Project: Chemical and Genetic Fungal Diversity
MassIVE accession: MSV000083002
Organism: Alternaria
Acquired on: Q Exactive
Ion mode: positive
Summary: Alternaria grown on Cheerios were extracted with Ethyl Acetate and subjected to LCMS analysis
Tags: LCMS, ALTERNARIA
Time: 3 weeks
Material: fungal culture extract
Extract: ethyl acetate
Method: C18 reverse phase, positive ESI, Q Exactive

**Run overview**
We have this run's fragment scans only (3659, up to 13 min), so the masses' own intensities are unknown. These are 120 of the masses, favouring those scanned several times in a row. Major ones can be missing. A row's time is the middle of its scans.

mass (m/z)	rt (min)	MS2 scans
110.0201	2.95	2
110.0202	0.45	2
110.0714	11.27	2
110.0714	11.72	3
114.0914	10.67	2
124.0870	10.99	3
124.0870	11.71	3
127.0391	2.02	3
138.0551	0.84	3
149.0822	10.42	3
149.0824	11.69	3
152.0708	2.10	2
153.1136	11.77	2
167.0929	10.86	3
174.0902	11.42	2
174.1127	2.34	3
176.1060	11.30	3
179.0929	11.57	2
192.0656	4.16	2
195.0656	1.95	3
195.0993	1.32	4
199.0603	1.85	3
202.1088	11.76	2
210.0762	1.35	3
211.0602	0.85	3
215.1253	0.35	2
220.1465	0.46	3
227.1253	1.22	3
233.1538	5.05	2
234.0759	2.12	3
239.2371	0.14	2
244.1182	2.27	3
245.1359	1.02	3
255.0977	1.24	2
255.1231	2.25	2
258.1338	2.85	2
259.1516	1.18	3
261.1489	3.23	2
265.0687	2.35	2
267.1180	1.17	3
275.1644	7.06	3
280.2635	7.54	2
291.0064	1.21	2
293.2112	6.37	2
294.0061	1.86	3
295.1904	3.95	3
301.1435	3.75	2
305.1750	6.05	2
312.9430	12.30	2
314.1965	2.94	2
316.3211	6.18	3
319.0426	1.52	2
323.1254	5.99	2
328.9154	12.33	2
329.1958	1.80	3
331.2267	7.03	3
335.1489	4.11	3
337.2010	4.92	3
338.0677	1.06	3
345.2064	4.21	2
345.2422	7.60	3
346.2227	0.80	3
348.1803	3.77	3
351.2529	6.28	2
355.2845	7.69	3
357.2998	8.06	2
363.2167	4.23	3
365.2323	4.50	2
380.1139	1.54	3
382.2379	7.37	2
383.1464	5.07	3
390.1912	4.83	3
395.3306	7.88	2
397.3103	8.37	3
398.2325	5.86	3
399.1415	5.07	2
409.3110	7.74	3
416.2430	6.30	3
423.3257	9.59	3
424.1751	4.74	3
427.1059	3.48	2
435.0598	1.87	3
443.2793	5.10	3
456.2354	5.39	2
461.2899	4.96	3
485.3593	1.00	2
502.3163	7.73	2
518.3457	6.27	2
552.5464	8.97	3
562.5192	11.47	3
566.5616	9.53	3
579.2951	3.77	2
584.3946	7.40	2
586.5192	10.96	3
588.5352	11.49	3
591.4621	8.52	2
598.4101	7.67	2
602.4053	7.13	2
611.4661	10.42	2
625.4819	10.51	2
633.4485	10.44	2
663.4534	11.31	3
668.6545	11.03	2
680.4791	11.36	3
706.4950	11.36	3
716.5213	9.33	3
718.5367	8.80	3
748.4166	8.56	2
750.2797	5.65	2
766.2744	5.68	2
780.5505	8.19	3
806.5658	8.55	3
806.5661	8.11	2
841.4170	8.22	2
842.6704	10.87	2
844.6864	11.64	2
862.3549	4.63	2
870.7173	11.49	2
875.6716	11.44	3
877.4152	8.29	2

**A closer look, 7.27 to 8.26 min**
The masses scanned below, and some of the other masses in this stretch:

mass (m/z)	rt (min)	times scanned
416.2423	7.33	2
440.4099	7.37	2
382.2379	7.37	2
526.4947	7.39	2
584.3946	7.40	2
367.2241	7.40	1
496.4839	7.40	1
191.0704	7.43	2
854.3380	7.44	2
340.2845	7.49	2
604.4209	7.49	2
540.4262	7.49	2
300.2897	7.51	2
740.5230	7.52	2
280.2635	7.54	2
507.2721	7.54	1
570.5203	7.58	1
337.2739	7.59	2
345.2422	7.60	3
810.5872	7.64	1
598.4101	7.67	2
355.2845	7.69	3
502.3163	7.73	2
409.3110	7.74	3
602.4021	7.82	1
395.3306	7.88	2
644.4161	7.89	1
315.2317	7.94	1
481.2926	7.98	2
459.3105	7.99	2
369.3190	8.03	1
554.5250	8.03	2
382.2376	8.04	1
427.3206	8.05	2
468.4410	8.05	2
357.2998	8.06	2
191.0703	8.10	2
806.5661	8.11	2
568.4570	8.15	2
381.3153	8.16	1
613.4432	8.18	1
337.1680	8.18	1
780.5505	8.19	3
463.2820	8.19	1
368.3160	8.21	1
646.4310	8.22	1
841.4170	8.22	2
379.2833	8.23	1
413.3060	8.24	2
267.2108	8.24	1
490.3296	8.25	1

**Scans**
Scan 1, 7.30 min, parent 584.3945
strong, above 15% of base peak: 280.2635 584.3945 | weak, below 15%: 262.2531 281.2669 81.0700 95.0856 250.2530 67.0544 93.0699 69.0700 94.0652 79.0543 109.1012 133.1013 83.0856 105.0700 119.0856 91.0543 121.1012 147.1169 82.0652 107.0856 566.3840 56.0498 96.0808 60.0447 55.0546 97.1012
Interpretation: Ion formula C35H54NO6+; adduct and structure open. (p = 0.98).
Assigned peaks: 67.0544 C5H7+; 69.0700 C5H9+; 79.0543 C6H7+; 81.0700 C6H9+; 93.0699 C7H9+; 94.0652 C6H8N+; 95.0856 C7H11+; 109.1012 C8H13+; 250.2530 C17H32N+; 262.2531 C18H32N+; 280.2635 C18H34NO+; 584.3945 precursor

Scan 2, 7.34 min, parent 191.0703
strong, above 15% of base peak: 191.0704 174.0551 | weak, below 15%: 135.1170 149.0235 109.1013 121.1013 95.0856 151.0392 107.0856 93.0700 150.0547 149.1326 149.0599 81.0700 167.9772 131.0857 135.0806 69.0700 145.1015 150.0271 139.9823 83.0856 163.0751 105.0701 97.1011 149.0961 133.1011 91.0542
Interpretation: Ion formula C11H11O3+; adduct and structure open. Possibly formed in the source.

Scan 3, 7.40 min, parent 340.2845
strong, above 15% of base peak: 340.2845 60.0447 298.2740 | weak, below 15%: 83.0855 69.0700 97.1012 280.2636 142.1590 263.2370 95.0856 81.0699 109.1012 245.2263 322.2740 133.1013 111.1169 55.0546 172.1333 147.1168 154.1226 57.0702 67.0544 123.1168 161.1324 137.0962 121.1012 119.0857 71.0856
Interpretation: C20H38NO3+; most likely C20H37NO3 as [M+H]+. No structure assigned. (p = 0.80).
Assigned peaks: 55.0546 C4H7+; 57.0702 C4H9+; 60.0447 C2H6NO+; 67.0544 C5H7+; 69.0700 C5H9+; 71.0856 C5H11+; 81.0699 C6H9+; 83.0855 C6H11+; 95.0856 C7H11+; 97.1012 C7H13+; 109.1012 C8H13+; 111.1169 C8H15+; 119.0857 C9H11+; 121.1012 C9H13+; 123.1168 C9H15+; 133.1013 C10H13+; 137.0962 C9H13O+; 142.1590 C9H20N+; 147.1168 C11H15+; 154.1226 C9H16NO+; 161.1324 C12H17+; 172.1333 C9H18NO2+; 245.2263 C18H29+; 263.2370 C18H31O+; 280.2636 C18H34NO+; 298.2740 C18H36NO2+; 322.2740 C20H36NO2+; 340.2845 precursor

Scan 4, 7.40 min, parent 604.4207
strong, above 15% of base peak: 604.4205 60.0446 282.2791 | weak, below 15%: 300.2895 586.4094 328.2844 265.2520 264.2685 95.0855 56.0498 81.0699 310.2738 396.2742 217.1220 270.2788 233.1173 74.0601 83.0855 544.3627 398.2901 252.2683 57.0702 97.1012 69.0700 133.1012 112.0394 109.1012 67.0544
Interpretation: Tentative composition C35H58NO7+. (p = 0.61).
Assigned peaks: 60.0446 C2H6NO+; 264.2685 C18H34N+; 265.2520 C18H33O+; 282.2791 C18H36NO+; 300.2895 C18H38NO2+; 328.2844 C19H38NO3+; 586.4094 C35H56NO6+; 604.4205 precursor

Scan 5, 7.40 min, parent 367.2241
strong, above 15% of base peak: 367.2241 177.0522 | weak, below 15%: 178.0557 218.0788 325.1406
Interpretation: Tentative composition C22H32NaO3+. (p = 0.81).
Possible structures for C22H32O3 [M+Na]+ (probability): 0.19 Tricycloalternarene 4a, COC1CCC(=O)C2=C1OC1(C)CC=C(C(C)CCC=C(C)C)C1C2; 0.16 Tricycloalternarene 4b, COC1CCC2=C(CC3C(C(C)CCC=C(C)C)=CCC3(C)O2)C1=O; 0.65 something else
Assigned peaks: 177.0522 C8H10NaO3+; 367.2241 precursor

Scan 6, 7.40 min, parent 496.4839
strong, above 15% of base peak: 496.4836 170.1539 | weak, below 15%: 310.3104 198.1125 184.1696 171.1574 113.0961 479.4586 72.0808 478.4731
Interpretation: C30H62N3O2+; most likely C30H61N3O2 as [M+H]+. No structure assigned. (p = 0.92).
Possible structures for C30H61N3O2 [M+H]+ (probability): 0.11 CCCCCCCCCCCCCCCC(=O)NCCCCNCCCNC(=O)CCCCCC (in silico); 0.89 something else
Assigned peaks: 113.0961 C7H13O+; 170.1539 C10H20NO+; 184.1696 C11H22NO+; 310.3104 C20H40NO+; 496.4836 precursor

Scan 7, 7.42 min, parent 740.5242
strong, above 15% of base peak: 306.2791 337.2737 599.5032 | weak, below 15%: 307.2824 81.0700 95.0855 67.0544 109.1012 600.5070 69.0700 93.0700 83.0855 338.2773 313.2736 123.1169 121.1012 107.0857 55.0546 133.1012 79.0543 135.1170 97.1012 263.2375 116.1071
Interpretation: C41H75NO8P+; most likely C41H74NO8P as [M+H]+. No structure assigned. (p = 0.99). Likely class: Glycerophospholipids.
Assigned peaks: 67.0544 C5H7+; 69.0700 C5H9+; 81.0700 C6H9+; 83.0855 C6H11+; 93.0700 C7H9+; 95.0855 C7H11+; 109.1012 C8H13+; 306.2791 C20H36NO+; 337.2737 C21H37O3+; 599.5032 C39H67O4+

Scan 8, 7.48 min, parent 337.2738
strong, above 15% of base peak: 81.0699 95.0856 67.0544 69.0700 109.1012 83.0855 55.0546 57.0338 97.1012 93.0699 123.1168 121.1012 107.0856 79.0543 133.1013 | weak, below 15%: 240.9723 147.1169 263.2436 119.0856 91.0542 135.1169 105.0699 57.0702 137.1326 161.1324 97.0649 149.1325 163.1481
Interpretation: Probably MG 18:2, C21H38O4, as [M+H-H2O]+. (p = 0.70).
Assigned peaks: 55.0546 C4H7+; 57.0338 C3H5O+; 57.0702 C4H9+; 67.0544 C5H7+; 69.0700 C5H9+; 79.0543 C6H7+; 81.0699 C6H9+; 83.0855 C6H11+; 91.0542 C7H7+; 93.0699 C7H9+; 95.0856 C7H11+; 97.0649 C6H9O+; 97.1012 C7H13+; 105.0699 C8H9+; 107.0856 C8H11+; 109.1012 C8H13+; 119.0856 C9H11+; 121.1012 C9H13+; 123.1168 C9H15+; 133.1013 C10H13+; 135.1169 C10H15+; 137.1326 C10H17+; 147.1169 C11H15+; 149.1325 C11H17+; 161.1324 C12H17+; 163.1481 C12H19+

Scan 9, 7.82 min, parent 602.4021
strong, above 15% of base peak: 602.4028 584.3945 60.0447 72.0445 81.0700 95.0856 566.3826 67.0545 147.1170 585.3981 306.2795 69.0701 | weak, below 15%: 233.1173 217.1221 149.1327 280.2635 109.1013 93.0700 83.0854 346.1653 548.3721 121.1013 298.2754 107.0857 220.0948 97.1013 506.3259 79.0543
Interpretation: Ion formula C35H56NO7+; adduct and structure open. (p = 0.96).
Assigned peaks: 60.0447 C2H6NO+; 67.0545 C5H7+; 69.0701 C5H9+; 72.0445 C3H6NO+; 79.0543 C6H7+; 81.0700 C6H9+; 83.0854 C6H11+; 93.0700 C7H9+; 95.0856 C7H11+; 97.1013 C7H13+; 107.0857 C8H11+; 109.1013 C8H13+; 121.1013 C9H13+; 147.1170 C11H15+; 149.1327 C11H17+; 217.1221 C14H17O2+; 233.1173 C14H17O3+; 280.2635 C18H34NO+; 306.2795 C20H36NO+; 346.1653 C19H24NO5+; 506.3259 C32H44NO4+; 548.3721 C35H50NO4+; 566.3826 C35H52NO5+; 584.3945 C35H54NO6+; 602.4028 precursor

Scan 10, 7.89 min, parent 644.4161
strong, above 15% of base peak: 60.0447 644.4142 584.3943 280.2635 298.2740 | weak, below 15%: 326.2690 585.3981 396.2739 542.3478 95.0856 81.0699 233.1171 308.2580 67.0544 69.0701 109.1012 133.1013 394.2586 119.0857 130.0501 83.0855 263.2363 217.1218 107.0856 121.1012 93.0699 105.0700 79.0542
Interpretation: Tentative composition C37H58NO8+. (p = 0.82).
Assigned peaks: 60.0447 C2H6NO+; 67.0544 C5H7+; 69.0701 C5H9+; 81.0699 C6H9+; 83.0855 C6H11+; 93.0699 C7H9+; 95.0856 C7H11+; 105.0700 C8H9+; 107.0856 C8H11+; 109.1012 C8H13+; 119.0857 C9H11+; 121.1012 C9H13+; 130.0501 C5H8NO3+; 133.1013 C10H13+; 217.1218 C14H17O2+; 233.1171 C14H17O3+; 263.2363 C18H31O+; 280.2635 C18H34NO+; 298.2740 C18H36NO2+; 308.2580 C19H34NO2+; 326.2690 C19H36NO3+; 394.2586 C22H36NO5+; 396.2739 C22H38NO5+; 542.3478 C32H48NO6+; 584.3943 C35H54NO6+; 644.4142 precursor

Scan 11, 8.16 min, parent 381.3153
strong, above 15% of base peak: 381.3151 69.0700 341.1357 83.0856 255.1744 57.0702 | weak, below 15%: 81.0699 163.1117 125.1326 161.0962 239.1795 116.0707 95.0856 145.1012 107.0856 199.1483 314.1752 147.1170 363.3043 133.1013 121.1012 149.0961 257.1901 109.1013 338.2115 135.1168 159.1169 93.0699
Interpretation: Tentative composition C27H41O+. (p = 0.63).
Assigned peaks: 57.0702 C4H9+; 69.0700 C5H9+; 81.0699 C6H9+; 83.0856 C6H11+; 93.0699 C7H9+; 95.0856 C7H11+; 107.0856 C8H11+; 109.1013 C8H13+; 121.1012 C9H13+; 125.1326 C9H17+; 133.1013 C10H13+; 135.1168 C10H15+; 145.1012 C11H13+; 147.1170 C11H15+; 149.0961 C10H13O+; 159.1169 C12H15+; 161.0962 C11H13O+; 163.1117 C11H15O+; 199.1483 C15H19+; 239.1795 C18H23+; 255.1744 C18H23O+; 257.1901 C18H25O+; 363.3043 C27H39+; 381.3151 precursor

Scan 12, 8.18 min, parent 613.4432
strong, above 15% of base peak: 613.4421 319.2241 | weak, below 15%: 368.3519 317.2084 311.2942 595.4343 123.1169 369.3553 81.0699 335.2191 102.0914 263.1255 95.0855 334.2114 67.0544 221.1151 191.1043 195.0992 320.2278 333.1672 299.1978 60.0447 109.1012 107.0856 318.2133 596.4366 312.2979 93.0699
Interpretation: Tentative composition C36H62NaO6+. (p = 0.55).
Possible structures for C36H62O6 [M+Na]+ (probability): 0.20 CCCCC=CCCC=CCCCCCCCC(=O)OOOOC(=O)CCCCCCCC=CCCC=CCCCC; 0.80 something else
Assigned peaks: 67.0544 C5H7+; 81.0699 C6H9+; 93.0699 C7H9+; 95.0855 C7H11+; 107.0856 C8H11+; 109.1012 C8H13+; 123.1169 C9H15+; 191.1043 C10H16NaO2+; 195.0992 C9H16NaO3+; 221.1151 C11H18NaO3+; 263.1255 C13H20NaO4+; 299.1978 C18H28NaO2+; 311.2942 C20H39O2+; 317.2084 C18H30NaO3+; 319.2241 C18H32NaO3+; 333.1672 C17H26NaO5+; 335.2191 C18H32NaO4+; 595.4343 C36H60NaO5+; 613.4421 precursor

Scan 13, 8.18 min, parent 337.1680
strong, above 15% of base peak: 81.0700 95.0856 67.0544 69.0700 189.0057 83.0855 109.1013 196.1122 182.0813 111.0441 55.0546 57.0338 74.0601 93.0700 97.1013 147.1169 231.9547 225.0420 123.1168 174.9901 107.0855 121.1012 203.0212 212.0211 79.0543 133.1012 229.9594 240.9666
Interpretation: Probably not a sample metabolite as such: nickel adduct ion, NiC18H31O2+. This scan alone may not settle the call. (p = 0.92)

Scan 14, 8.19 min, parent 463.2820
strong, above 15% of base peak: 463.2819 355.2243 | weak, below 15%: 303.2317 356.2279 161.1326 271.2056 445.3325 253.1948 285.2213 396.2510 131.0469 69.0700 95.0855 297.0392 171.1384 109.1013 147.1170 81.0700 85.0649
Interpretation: C28H40NaO4+; most likely C28H40O4 as [M+Na]+. No structure assigned. (p = 0.81).
Possible structures for C28H40O4 [M+Na]+ (probability): 0.43 Jiangxienone, CC(C)C(C)C=CC(C)C1CCC2C(=CC(=O)OC3(C)CCC=CC3=O)C(=O)CCC21C; 0.57 something else
Assigned peaks: 161.1326 C12H17+; 253.1948 C19H25+; 271.2056 C19H27O+; 285.2213 C20H29O+; 303.2317 C20H31O2+; 355.2243 C21H32NaO3+; 463.2819 precursor

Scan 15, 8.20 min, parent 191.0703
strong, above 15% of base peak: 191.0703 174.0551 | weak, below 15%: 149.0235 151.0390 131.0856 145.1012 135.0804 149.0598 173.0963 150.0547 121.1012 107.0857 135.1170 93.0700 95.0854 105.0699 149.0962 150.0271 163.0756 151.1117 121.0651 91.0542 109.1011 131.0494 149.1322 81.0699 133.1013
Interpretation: Probably not a sample metabolite as such: calcium adduct ion, CaC5H15N2O3+. (p = 0.57)

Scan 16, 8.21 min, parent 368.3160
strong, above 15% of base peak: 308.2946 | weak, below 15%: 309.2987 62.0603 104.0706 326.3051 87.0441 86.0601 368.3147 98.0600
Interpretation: Tentatively 2-[[(Z)-octadec-9-enoyl]amino]ethyl acetate, CCCCCCCCC=CCCCCCCCC(=O)NCCOC(C)=O or a related isomer (C22H41NO3, [M+H]+). (p = 0.62).
Assigned peaks: 62.0603 C2H8NO+; 87.0441 C4H7O2+; 104.0706 C4H10NO2+; 308.2946 C20H38NO+; 326.3051 C20H40NO2+; 368.3147 precursor

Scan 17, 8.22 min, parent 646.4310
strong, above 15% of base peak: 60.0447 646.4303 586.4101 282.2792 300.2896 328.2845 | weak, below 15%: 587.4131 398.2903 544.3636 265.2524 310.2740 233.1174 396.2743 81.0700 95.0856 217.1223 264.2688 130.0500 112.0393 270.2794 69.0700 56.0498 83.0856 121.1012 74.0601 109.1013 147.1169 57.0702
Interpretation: Losses from the precursor: C2H4O2 to 586.4101. Candidate ion formulas, none certain: C37H60NO8+, score 0.80. If C37H60NO8+: peaks explained: 586.4101 C35H56NO6+, 544.3636 C32H50NO6+, 398.2903 C22H40NO5+, 396.2743 C22H38NO5+, 328.2845 C19H38NO3+, 310.2740 C19H36NO2+, 300.2896 C18H38NO2+, 282.2792 C18H36NO+, 265.2524 C18H33O+, 264.2688 C18H34N+, 233.1174 C14H17O3+, 217.1223 C14H17O2+, 130.0500 C5H8NO3+, 112.0393 C5H6NO2+, 95.0856 C7H11+, 81.0700 C6H9+, 60.0447 C2H6NO+. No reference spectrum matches.

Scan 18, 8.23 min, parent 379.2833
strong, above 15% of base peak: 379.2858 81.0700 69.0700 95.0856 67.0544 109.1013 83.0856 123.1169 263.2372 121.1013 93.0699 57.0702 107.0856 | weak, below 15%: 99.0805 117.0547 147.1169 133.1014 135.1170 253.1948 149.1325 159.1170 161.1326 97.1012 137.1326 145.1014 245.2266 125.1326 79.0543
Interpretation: Tentative composition C23H39O4+.
Assigned peaks: 57.0702 C4H9+; 67.0544 C5H7+; 69.0700 C5H9+; 79.0543 C6H7+; 81.0700 C6H9+; 83.0856 C6H11+; 93.0699 C7H9+; 95.0856 C7H11+; 97.1012 C7H13+; 99.0805 C6H11O+; 107.0856 C8H11+; 109.1013 C8H13+; 117.0547 C5H9O3+; 121.1013 C9H13+; 123.1169 C9H15+; 125.1326 C9H17+; 133.1014 C10H13+; 135.1170 C10H15+; 137.1326 C10H17+; 145.1014 C11H13+; 147.1169 C11H15+; 149.1325 C11H17+; 159.1170 C12H15+; 161.1326 C12H17+; 245.2266 C18H29+; 263.2372 C18H31O+; 379.2858 precursor

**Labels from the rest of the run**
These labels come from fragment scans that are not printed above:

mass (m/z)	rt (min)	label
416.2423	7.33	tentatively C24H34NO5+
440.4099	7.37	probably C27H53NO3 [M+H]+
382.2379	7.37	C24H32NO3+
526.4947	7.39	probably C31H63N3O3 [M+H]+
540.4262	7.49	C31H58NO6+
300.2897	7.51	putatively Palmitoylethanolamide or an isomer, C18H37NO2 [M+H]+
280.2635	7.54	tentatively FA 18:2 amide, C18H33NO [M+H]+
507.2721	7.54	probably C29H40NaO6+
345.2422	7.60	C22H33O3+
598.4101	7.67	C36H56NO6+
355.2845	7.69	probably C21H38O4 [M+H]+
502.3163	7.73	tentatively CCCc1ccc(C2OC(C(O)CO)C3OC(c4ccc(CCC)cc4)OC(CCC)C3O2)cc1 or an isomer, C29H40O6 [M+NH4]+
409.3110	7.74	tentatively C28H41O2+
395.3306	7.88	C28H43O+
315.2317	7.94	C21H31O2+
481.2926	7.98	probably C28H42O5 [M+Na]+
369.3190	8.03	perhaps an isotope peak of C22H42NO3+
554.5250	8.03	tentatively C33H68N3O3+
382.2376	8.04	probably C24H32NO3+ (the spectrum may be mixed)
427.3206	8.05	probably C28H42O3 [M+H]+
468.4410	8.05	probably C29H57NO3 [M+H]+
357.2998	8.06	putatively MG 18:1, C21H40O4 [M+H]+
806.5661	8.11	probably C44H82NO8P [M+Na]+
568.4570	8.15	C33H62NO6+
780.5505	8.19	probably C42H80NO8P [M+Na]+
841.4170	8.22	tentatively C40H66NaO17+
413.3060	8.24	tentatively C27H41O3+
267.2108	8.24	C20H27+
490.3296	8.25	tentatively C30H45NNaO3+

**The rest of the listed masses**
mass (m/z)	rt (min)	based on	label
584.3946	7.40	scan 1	C35H54NO6+
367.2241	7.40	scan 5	tentatively C22H32NaO3+
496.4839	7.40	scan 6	probably C30H61N3O2 [M+H]+
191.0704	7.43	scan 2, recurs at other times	probably C11H11O3+ (perhaps background, or a peak's tail)
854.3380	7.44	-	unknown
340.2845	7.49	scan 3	probably C20H37NO3 [M+H]+
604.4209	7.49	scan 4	tentatively C35H58NO7+
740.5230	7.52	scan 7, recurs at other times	probably C41H74NO8P [M+H]+ (perhaps background, or a peak's tail)
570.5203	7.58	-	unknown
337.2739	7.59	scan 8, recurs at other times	likely MG 18:2, C21H38O4 [M+H-H2O]+ (perhaps background, or a peak's tail)
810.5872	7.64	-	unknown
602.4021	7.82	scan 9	C35H56NO7+
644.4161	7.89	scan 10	tentatively C37H58NO8+
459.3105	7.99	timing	probably [M+H]+ of the molecule that gives 481.2926 (C28H42O5)
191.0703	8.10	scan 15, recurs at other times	probably a calcium adduct ion (perhaps background, or a peak's tail)
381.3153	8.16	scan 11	tentatively C27H41O+
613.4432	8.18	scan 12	tentatively C36H62NaO6+
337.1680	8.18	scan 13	probably a nickel adduct ion
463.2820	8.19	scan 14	probably C28H40O4 [M+Na]+
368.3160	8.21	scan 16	tentatively 2-[[(Z)-octadec-9-enoyl]amino]ethyl acetate or an isomer, C22H41NO3 [M+H]+, usually a lab contaminant
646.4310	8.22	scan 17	unknown
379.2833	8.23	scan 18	tentatively C23H39O4+

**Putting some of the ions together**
- At 7.98 min, 2 masses probably come from one molecule, C28H42O5: 481.2926 [M+Na]+ and 459.3105 [M+H]+.